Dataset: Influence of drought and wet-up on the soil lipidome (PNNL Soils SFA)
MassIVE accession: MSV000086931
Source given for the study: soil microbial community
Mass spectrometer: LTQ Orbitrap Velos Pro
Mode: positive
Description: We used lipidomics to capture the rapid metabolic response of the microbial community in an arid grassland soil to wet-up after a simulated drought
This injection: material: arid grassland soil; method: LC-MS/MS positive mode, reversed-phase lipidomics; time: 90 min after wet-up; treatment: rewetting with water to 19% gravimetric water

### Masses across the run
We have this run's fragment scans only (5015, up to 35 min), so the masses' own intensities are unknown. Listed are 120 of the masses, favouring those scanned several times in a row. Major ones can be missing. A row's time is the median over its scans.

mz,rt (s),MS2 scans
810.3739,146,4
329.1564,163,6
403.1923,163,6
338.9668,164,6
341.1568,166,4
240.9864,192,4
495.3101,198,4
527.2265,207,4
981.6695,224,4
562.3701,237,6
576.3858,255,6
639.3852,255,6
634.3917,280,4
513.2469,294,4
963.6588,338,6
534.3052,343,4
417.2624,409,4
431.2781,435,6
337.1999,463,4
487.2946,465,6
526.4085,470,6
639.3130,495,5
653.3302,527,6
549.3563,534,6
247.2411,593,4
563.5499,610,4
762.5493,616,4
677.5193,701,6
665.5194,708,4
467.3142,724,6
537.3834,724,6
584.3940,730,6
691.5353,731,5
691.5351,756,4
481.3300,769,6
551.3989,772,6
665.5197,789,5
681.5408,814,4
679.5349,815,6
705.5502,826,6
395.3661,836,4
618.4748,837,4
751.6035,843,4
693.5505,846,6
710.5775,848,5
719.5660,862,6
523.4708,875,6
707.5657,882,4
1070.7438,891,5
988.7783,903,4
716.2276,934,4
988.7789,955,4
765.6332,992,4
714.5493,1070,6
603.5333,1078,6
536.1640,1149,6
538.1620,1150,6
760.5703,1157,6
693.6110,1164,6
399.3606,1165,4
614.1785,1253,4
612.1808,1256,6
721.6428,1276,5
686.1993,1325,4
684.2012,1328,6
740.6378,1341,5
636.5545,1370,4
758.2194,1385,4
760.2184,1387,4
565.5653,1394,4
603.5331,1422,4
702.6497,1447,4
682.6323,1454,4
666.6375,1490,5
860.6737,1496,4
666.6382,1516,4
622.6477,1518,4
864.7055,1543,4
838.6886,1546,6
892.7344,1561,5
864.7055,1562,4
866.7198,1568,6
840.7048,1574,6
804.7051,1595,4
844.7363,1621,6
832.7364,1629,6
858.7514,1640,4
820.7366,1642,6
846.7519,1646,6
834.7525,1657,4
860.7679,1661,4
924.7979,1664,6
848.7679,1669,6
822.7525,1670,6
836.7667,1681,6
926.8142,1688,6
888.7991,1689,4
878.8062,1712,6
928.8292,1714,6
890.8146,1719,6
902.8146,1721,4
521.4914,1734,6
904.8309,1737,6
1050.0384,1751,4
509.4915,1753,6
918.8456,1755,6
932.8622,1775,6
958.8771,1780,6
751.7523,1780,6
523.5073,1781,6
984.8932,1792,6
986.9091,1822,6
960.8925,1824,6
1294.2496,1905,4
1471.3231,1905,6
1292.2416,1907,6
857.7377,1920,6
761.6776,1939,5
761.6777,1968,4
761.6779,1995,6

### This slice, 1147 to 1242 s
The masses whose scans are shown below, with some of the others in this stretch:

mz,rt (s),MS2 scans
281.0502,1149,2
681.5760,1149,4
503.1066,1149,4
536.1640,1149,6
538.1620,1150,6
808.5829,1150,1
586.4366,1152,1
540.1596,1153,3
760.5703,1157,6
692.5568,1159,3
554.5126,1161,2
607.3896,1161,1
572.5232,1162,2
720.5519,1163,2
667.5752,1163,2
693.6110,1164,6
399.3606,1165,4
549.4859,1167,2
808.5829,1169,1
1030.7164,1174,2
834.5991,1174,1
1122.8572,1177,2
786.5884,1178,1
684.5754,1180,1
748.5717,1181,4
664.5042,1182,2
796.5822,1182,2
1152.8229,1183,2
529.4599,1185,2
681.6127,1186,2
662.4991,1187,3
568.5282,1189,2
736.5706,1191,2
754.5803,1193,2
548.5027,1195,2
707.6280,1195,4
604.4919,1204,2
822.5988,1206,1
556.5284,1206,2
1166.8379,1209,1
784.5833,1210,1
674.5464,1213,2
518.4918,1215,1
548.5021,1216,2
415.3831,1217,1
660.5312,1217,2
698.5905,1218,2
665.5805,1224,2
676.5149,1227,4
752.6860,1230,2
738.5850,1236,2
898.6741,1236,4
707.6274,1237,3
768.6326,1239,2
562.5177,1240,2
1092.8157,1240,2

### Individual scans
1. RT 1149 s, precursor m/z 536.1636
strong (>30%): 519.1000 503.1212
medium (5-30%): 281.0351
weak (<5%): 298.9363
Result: Likely siloxane background ion. This scan alone may not settle the call. Estimated probability 0.93.

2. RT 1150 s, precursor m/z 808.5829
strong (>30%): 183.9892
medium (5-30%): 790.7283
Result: Tentative composition C46H83NO8P+.

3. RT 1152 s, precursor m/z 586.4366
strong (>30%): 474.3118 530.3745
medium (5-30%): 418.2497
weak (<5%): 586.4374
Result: Mass differences fit C4H8 to 530.3745. Candidate ion formulas, none certain: C36H61NO3P+ 0.19.

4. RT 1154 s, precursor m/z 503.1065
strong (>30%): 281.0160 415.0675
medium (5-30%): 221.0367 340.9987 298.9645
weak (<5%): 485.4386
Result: Likely siloxane background ion. This scan alone may not settle the call. Estimated probability 0.93.

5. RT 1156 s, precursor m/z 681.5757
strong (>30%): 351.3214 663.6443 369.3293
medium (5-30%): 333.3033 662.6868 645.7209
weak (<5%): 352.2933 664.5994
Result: Composition C40H77N2O6+; not identified further. This scan alone may not settle the call. Much of the strong signal is not assigned to this ion.

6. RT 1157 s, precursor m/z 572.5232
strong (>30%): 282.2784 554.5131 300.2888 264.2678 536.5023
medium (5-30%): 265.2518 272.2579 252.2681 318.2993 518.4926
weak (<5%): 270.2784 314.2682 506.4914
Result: A weak lead: Cer 34:0;O4, C34H69NO5, [M+H]+. Estimated probability 0.56.
Assigned peaks:
- 554.5131 C34H68NO4+
- 536.5023 C34H66NO3+
- 518.4926 C34H64NO2+
- 318.2993 C18H40NO3+
- 300.2888 C18H38NO2+
- 282.2784 C18H36NO+
- 272.2579 C16H34NO2+
- 265.2518 C18H33O+
- 264.2678 C18H34N+
- 252.2681 C17H34N+

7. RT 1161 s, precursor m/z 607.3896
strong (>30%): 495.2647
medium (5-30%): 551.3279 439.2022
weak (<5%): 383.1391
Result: Likely formula C38H55O4P ([M+H]+, ion C38H56O4P+). Estimated probability 0.88. Class: Organic phosphoric acids and derivatives.
Assigned peaks:
- 551.3279 C34H48O4P+
- 495.2647 C30H40O4P+
- 439.2022 C26H32O4P+
Structure candidates for C38H55O4P [M+H]+, most likely first:
- CC(C)(C)c1ccc(OP(=O)(Oc2ccc(C(C)(C)C)cc2C(C)(C)C)Oc2ccc(C(C)(C)C)cc2C(C)(C)C)cc1 (in silico), p=16%
- (2-tert-butylphenyl) bis(2,4-ditert-butylphenyl) phosphate, CC(C)(C)c1ccc(OP(=O)(Oc2ccccc2C(C)(C)C)Oc2ccc(C(C)(C)C)cc2C(C)(C)C)c(C(C)(C)C)c1, p=4%
- not listed, p=80%

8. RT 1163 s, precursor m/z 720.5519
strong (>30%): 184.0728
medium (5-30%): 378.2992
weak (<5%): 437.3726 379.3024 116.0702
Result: PC 31:0, C39H78NO8P, [M+H]+; phosphatidylcholine by its class-specific fragments.
Assigned peaks:
- 437.3726 C24H54O4P+
- 378.2992 C23H40NO3+
- 184.0728 C5H15NO4P+

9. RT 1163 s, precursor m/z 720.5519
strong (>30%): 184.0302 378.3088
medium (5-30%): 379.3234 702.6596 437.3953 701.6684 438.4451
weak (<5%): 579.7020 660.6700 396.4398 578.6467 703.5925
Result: Likely the lipid PC 31:0 (C39H78NO8P, [M+H]+). This scan alone may not settle the call. Estimated probability 0.90.
Assigned peaks:
- 379.3234 C27H41N+•

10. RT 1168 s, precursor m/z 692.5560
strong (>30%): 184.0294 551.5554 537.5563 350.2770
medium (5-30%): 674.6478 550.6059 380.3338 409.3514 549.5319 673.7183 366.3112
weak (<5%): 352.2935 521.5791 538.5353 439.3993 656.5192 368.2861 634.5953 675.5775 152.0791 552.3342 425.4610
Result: Tentative composition C38H79NO7P+. This scan alone may not settle the call.

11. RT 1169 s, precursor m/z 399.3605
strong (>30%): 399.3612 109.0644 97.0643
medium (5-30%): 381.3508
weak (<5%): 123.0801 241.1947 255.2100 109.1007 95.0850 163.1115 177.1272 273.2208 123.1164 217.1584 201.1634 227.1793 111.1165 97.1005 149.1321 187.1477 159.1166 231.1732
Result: [M+H]+ of C28H46O; best candidate, uncertain: campest-4-en-3-one, CC(C)C(C)CCC(C)C1CCC2C3CCC4=CC(=O)CCC4(C)C3CCC12C. Estimated probability 0.68. Class: Steroids and steroid derivatives.
Assigned peaks:
- 399.3612 C28H47O+ precursor
- 381.3508 C28H45+
- 273.2208 C19H29O+
- 255.2100 C19H27+
- 241.1947 C18H25+
- 227.1793 C17H23+
- 217.1584 C15H21O+
- 201.1634 C15H21+
- 177.1272 C12H17O+
- 163.1115 C11H15O+
- 123.1164 C9H15+
- 123.0801 C8H11O+
- 111.1165 C8H15+
- 109.1007 C8H13+
- 109.0644 C7H9O+
- 97.0643 C6H9O+
- 95.0850 C7H11+
Structure candidates for C28H46O [M+H]+, most likely first:
- campest-4-en-3-one, CC(C)C(C)CCC(C)C1CCC2C3CCC4=CC(=O)CCC4(C)C3CCC12C, p=68%
- CCC(C)CCCC(C)C1CCC2C3CCC4=CC(=O)CCC4(C)C3CCC12C, p=3%
- not listed, p=29%

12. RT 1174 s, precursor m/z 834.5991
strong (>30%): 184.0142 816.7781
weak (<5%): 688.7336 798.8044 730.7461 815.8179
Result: Tentative composition C48H85NO8P+. This scan alone may not settle the call. Estimated probability 0.70.

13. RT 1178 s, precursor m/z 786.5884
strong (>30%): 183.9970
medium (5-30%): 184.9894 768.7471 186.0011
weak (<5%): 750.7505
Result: Tentative composition C44H83NO8P+. What was isolated is the M+2 isotope of that ion.

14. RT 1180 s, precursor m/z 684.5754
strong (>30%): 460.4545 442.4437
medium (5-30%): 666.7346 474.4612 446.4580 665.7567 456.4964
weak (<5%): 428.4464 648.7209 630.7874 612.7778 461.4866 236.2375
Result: Composition C40H78NO7+; not identified further. This scan alone may not settle the call.

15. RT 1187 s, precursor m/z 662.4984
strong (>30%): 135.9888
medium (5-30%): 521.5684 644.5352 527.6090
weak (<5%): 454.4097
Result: Likely inorganic or metal-containing ion. This scan alone may not settle the call. Estimated probability 0.78.

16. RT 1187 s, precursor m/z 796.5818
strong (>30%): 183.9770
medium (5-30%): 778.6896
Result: Tentative composition C45H83NO8P+. Estimated probability 0.75.

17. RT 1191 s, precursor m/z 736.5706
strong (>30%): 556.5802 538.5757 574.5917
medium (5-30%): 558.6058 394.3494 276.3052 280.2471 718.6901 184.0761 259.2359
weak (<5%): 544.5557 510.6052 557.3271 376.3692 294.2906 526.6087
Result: Tentative composition C43H78NO8+. Estimated probability 0.54.
Assigned peaks:
- 574.5917 C39H76NO+
- 556.5802 C39H74N+
- 184.0761 C12H10NO+

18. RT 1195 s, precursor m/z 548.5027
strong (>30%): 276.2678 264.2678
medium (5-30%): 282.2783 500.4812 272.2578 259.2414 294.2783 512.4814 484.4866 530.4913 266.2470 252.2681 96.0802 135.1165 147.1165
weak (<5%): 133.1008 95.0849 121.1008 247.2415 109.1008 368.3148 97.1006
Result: Level 3: Cer 35:3;O2 | C35H65NO3 | [M+H]+.
Assigned peaks:
- 530.4913 C35H64NO2+
- 512.4814 C35H62NO+
- 500.4812 C34H62NO+
- 484.4866 C34H62N+
- 368.3148 C22H42NO3+
- 294.2783 C19H36NO+
- 282.2783 C18H36NO+
- 276.2678 C19H34N+
- 272.2578 C16H34NO2+
- 266.2470 C17H32NO+
- 264.2678 C18H34N+
- 259.2414 C19H31+
- 252.2681 C17H34N+
- 247.2415 C18H31+
- 147.1165 C11H15+
- 135.1165 C10H15+
- 133.1008 C10H13+
- 121.1008 C9H13+
- 109.1008 C8H13+
- 96.0802 C6H10N+
- 95.0849 C7H11+

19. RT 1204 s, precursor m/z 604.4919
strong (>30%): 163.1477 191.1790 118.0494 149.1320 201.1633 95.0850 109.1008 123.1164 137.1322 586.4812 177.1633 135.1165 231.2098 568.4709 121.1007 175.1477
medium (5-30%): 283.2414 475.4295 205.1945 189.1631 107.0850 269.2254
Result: Likely formula C37H65NO5 ([M+H]+, ion C37H66NO5+). Estimated probability 0.97. Class: Prenol lipids.
Assigned peaks:
- 586.4812 C37H64NO4+
- 568.4709 C37H62NO3+
- 475.4295 C35H55+
- 283.2414 C21H31+
- 269.2254 C20H29+
- 231.2098 C17H27+
- 205.1945 C15H25+
- 201.1633 C15H21+
- 191.1790 C14H23+
- 189.1631 C14H21+
- 177.1633 C13H21+
- 175.1477 C13H19+
- 163.1477 C12H19+
- 149.1320 C11H17+
- 137.1322 C10H17+
- 135.1165 C10H15+
- 123.1164 C9H15+
- 121.1007 C9H13+
- 118.0494 C4H8NO3+
- 109.1008 C8H13+
- 107.0850 C8H11+
- 95.0850 C7H11+

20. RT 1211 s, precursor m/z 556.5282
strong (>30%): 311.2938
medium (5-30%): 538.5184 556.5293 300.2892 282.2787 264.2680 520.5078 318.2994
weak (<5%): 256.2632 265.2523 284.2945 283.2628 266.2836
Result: Likely formula C34H69NO4 ([M+H]+, ion C34H70NO4+). Estimated probability 0.75.
Assigned peaks:
- 556.5293 C34H70NO4+ precursor
- 538.5184 C34H68NO3+
- 520.5078 C34H66NO2+
- 318.2994 C18H40NO3+
- 311.2938 C20H39O2+
- 300.2892 C18H38NO2+
- 282.2787 C18H36NO+
- 264.2680 C18H34N+

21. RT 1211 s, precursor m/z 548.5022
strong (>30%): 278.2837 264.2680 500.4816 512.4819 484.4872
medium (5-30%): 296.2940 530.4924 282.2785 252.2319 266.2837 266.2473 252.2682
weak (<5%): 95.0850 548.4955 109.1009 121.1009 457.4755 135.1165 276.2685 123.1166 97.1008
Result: Level 3: Cer 35:3;O2 | C35H65NO3 | [M+H]+.
Assigned peaks:
- 530.4924 C35H64NO2+
- 512.4819 C35H62NO+
- 500.4816 C34H62NO+
- 484.4872 C34H62N+
- 296.2940 C19H38NO+
- 282.2785 C18H36NO+
- 278.2837 C19H36N+
- 266.2837 C18H36N+
- 266.2473 C17H32NO+
- 264.2680 C18H34N+
- 252.2682 C17H34N+
- 252.2319 C16H30NO+
- 121.1009 C9H13+
- 109.1009 C8H13+
- 95.0850 C7H11+

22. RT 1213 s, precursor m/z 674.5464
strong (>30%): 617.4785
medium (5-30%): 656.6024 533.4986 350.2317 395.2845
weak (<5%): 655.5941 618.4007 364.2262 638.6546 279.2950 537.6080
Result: Likely formula C38H76NO6P ([M+H]+, ion C38H77NO6P+). This scan alone may not settle the call. Estimated probability 0.77.

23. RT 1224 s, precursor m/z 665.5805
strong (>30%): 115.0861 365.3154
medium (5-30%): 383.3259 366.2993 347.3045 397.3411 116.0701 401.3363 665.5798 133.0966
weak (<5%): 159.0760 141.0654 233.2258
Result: Likely formula C40H76N2O5 ([M+H]+, ion C40H77N2O5+). Estimated probability 0.98. Class: Carboxylic acids and derivatives.
Assigned peaks:
- 665.5798 C40H77N2O5+ precursor
- 401.3363 C22H45N2O4+
- 397.3411 C23H45N2O3+
- 383.3259 C22H43N2O3+
- 366.2993 C22H40NO3+
- 365.3154 C22H41N2O2+
- 347.3045 C22H39N2O+
- 133.0966 C5H13N2O2+
- 116.0701 C5H10NO2+
- 115.0861 C5H11N2O+
Structure candidates for C40H76N2O5 [M+H]+, most likely first:
- CCCCCCCCC=CCCCCCCCC(=O)OC(CCCCCCCCCCCCCC)CC(=O)NC(CCCN)C(=O)O (in silico), p=18%
- CCCCCCCCC=CCCCCCCCC(=O)OC(CCCCCCCC)CCCCCCCC(=O)NC(CCCN)C(=O)O, p=9%
- not listed, p=73%

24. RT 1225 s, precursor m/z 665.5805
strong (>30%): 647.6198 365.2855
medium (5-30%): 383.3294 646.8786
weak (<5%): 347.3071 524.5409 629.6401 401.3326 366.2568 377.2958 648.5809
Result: Composition C40H77N2O5+; not identified further. This scan alone may not settle the call. Much of the strong signal is not assigned to this ion.

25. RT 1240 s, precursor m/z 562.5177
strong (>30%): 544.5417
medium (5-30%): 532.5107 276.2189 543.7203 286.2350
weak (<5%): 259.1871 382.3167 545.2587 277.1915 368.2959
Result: Composition C36H68NO3+; not identified further. This scan alone may not settle the call. Much of the strong signal is not assigned to this ion.

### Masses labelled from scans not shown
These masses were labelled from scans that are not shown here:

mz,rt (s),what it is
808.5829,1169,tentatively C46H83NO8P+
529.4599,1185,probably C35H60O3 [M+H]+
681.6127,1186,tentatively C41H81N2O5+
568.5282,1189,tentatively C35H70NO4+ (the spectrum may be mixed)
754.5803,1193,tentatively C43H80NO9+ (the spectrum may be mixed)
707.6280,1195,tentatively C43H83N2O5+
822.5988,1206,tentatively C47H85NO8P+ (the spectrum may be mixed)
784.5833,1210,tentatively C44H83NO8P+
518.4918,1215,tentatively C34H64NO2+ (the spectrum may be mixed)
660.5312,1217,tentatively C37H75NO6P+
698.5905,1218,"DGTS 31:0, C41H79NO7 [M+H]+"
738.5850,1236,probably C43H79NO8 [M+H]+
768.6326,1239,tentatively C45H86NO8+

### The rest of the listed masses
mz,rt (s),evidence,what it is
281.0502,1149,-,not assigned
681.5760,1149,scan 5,probably C40H77N2O6+ (the spectrum may be mixed)
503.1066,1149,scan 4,probably a siloxane background ion
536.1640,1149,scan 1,probably a siloxane background ion
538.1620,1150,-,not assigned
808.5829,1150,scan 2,tentatively C46H83NO8P+
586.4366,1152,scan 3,not assigned
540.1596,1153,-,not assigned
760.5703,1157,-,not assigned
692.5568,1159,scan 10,tentatively C38H79NO7P+
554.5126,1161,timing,probably [M+H-H2O]+ of the molecule that gives 572.5232 (tentatively Cer 34:0;O4)
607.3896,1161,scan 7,probably C38H55O4P [M+H]+
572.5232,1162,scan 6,"tentatively Cer 34:0;O4, C34H69NO5 [M+H]+"
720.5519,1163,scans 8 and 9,"PC 31:0, C39H78NO8P [M+H]+"
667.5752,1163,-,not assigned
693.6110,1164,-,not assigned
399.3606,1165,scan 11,"tentatively campest-4-en-3-one, C28H46O [M+H]+"
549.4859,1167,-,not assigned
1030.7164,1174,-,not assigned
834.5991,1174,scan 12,tentatively C48H85NO8P+
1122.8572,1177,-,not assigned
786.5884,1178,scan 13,perhaps an isotope peak of C44H83NO8P+
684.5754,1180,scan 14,probably C40H78NO7+
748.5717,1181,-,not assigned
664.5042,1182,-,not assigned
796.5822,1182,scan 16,tentatively C45H83NO8P+
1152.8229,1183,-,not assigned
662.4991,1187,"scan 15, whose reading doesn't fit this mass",not assigned
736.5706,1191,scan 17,tentatively C43H78NO8+
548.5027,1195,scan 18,"Cer 35:3;O2, C35H65NO3 [M+H]+"
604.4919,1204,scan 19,probably C37H65NO5 [M+H]+
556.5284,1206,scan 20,probably C34H69NO4 [M+H]+
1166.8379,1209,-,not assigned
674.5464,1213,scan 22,probably C38H76NO6P [M+H]+
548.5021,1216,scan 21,"Cer 35:3;O2, C35H65NO3 [M+H]+"
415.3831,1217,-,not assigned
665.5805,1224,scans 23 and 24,probably C40H76N2O5 [M+H]+
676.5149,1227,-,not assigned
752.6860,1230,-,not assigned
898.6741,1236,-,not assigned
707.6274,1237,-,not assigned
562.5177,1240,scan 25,probably C36H68NO3+ (the spectrum may be mixed)
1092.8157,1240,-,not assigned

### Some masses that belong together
- At 1162 s, 2 masses probably come from one molecule, tentatively Cer 34:0;O4 (C34H69NO5): 572.5232 [M+H]+ and 554.5126 [M+H-H2O]+.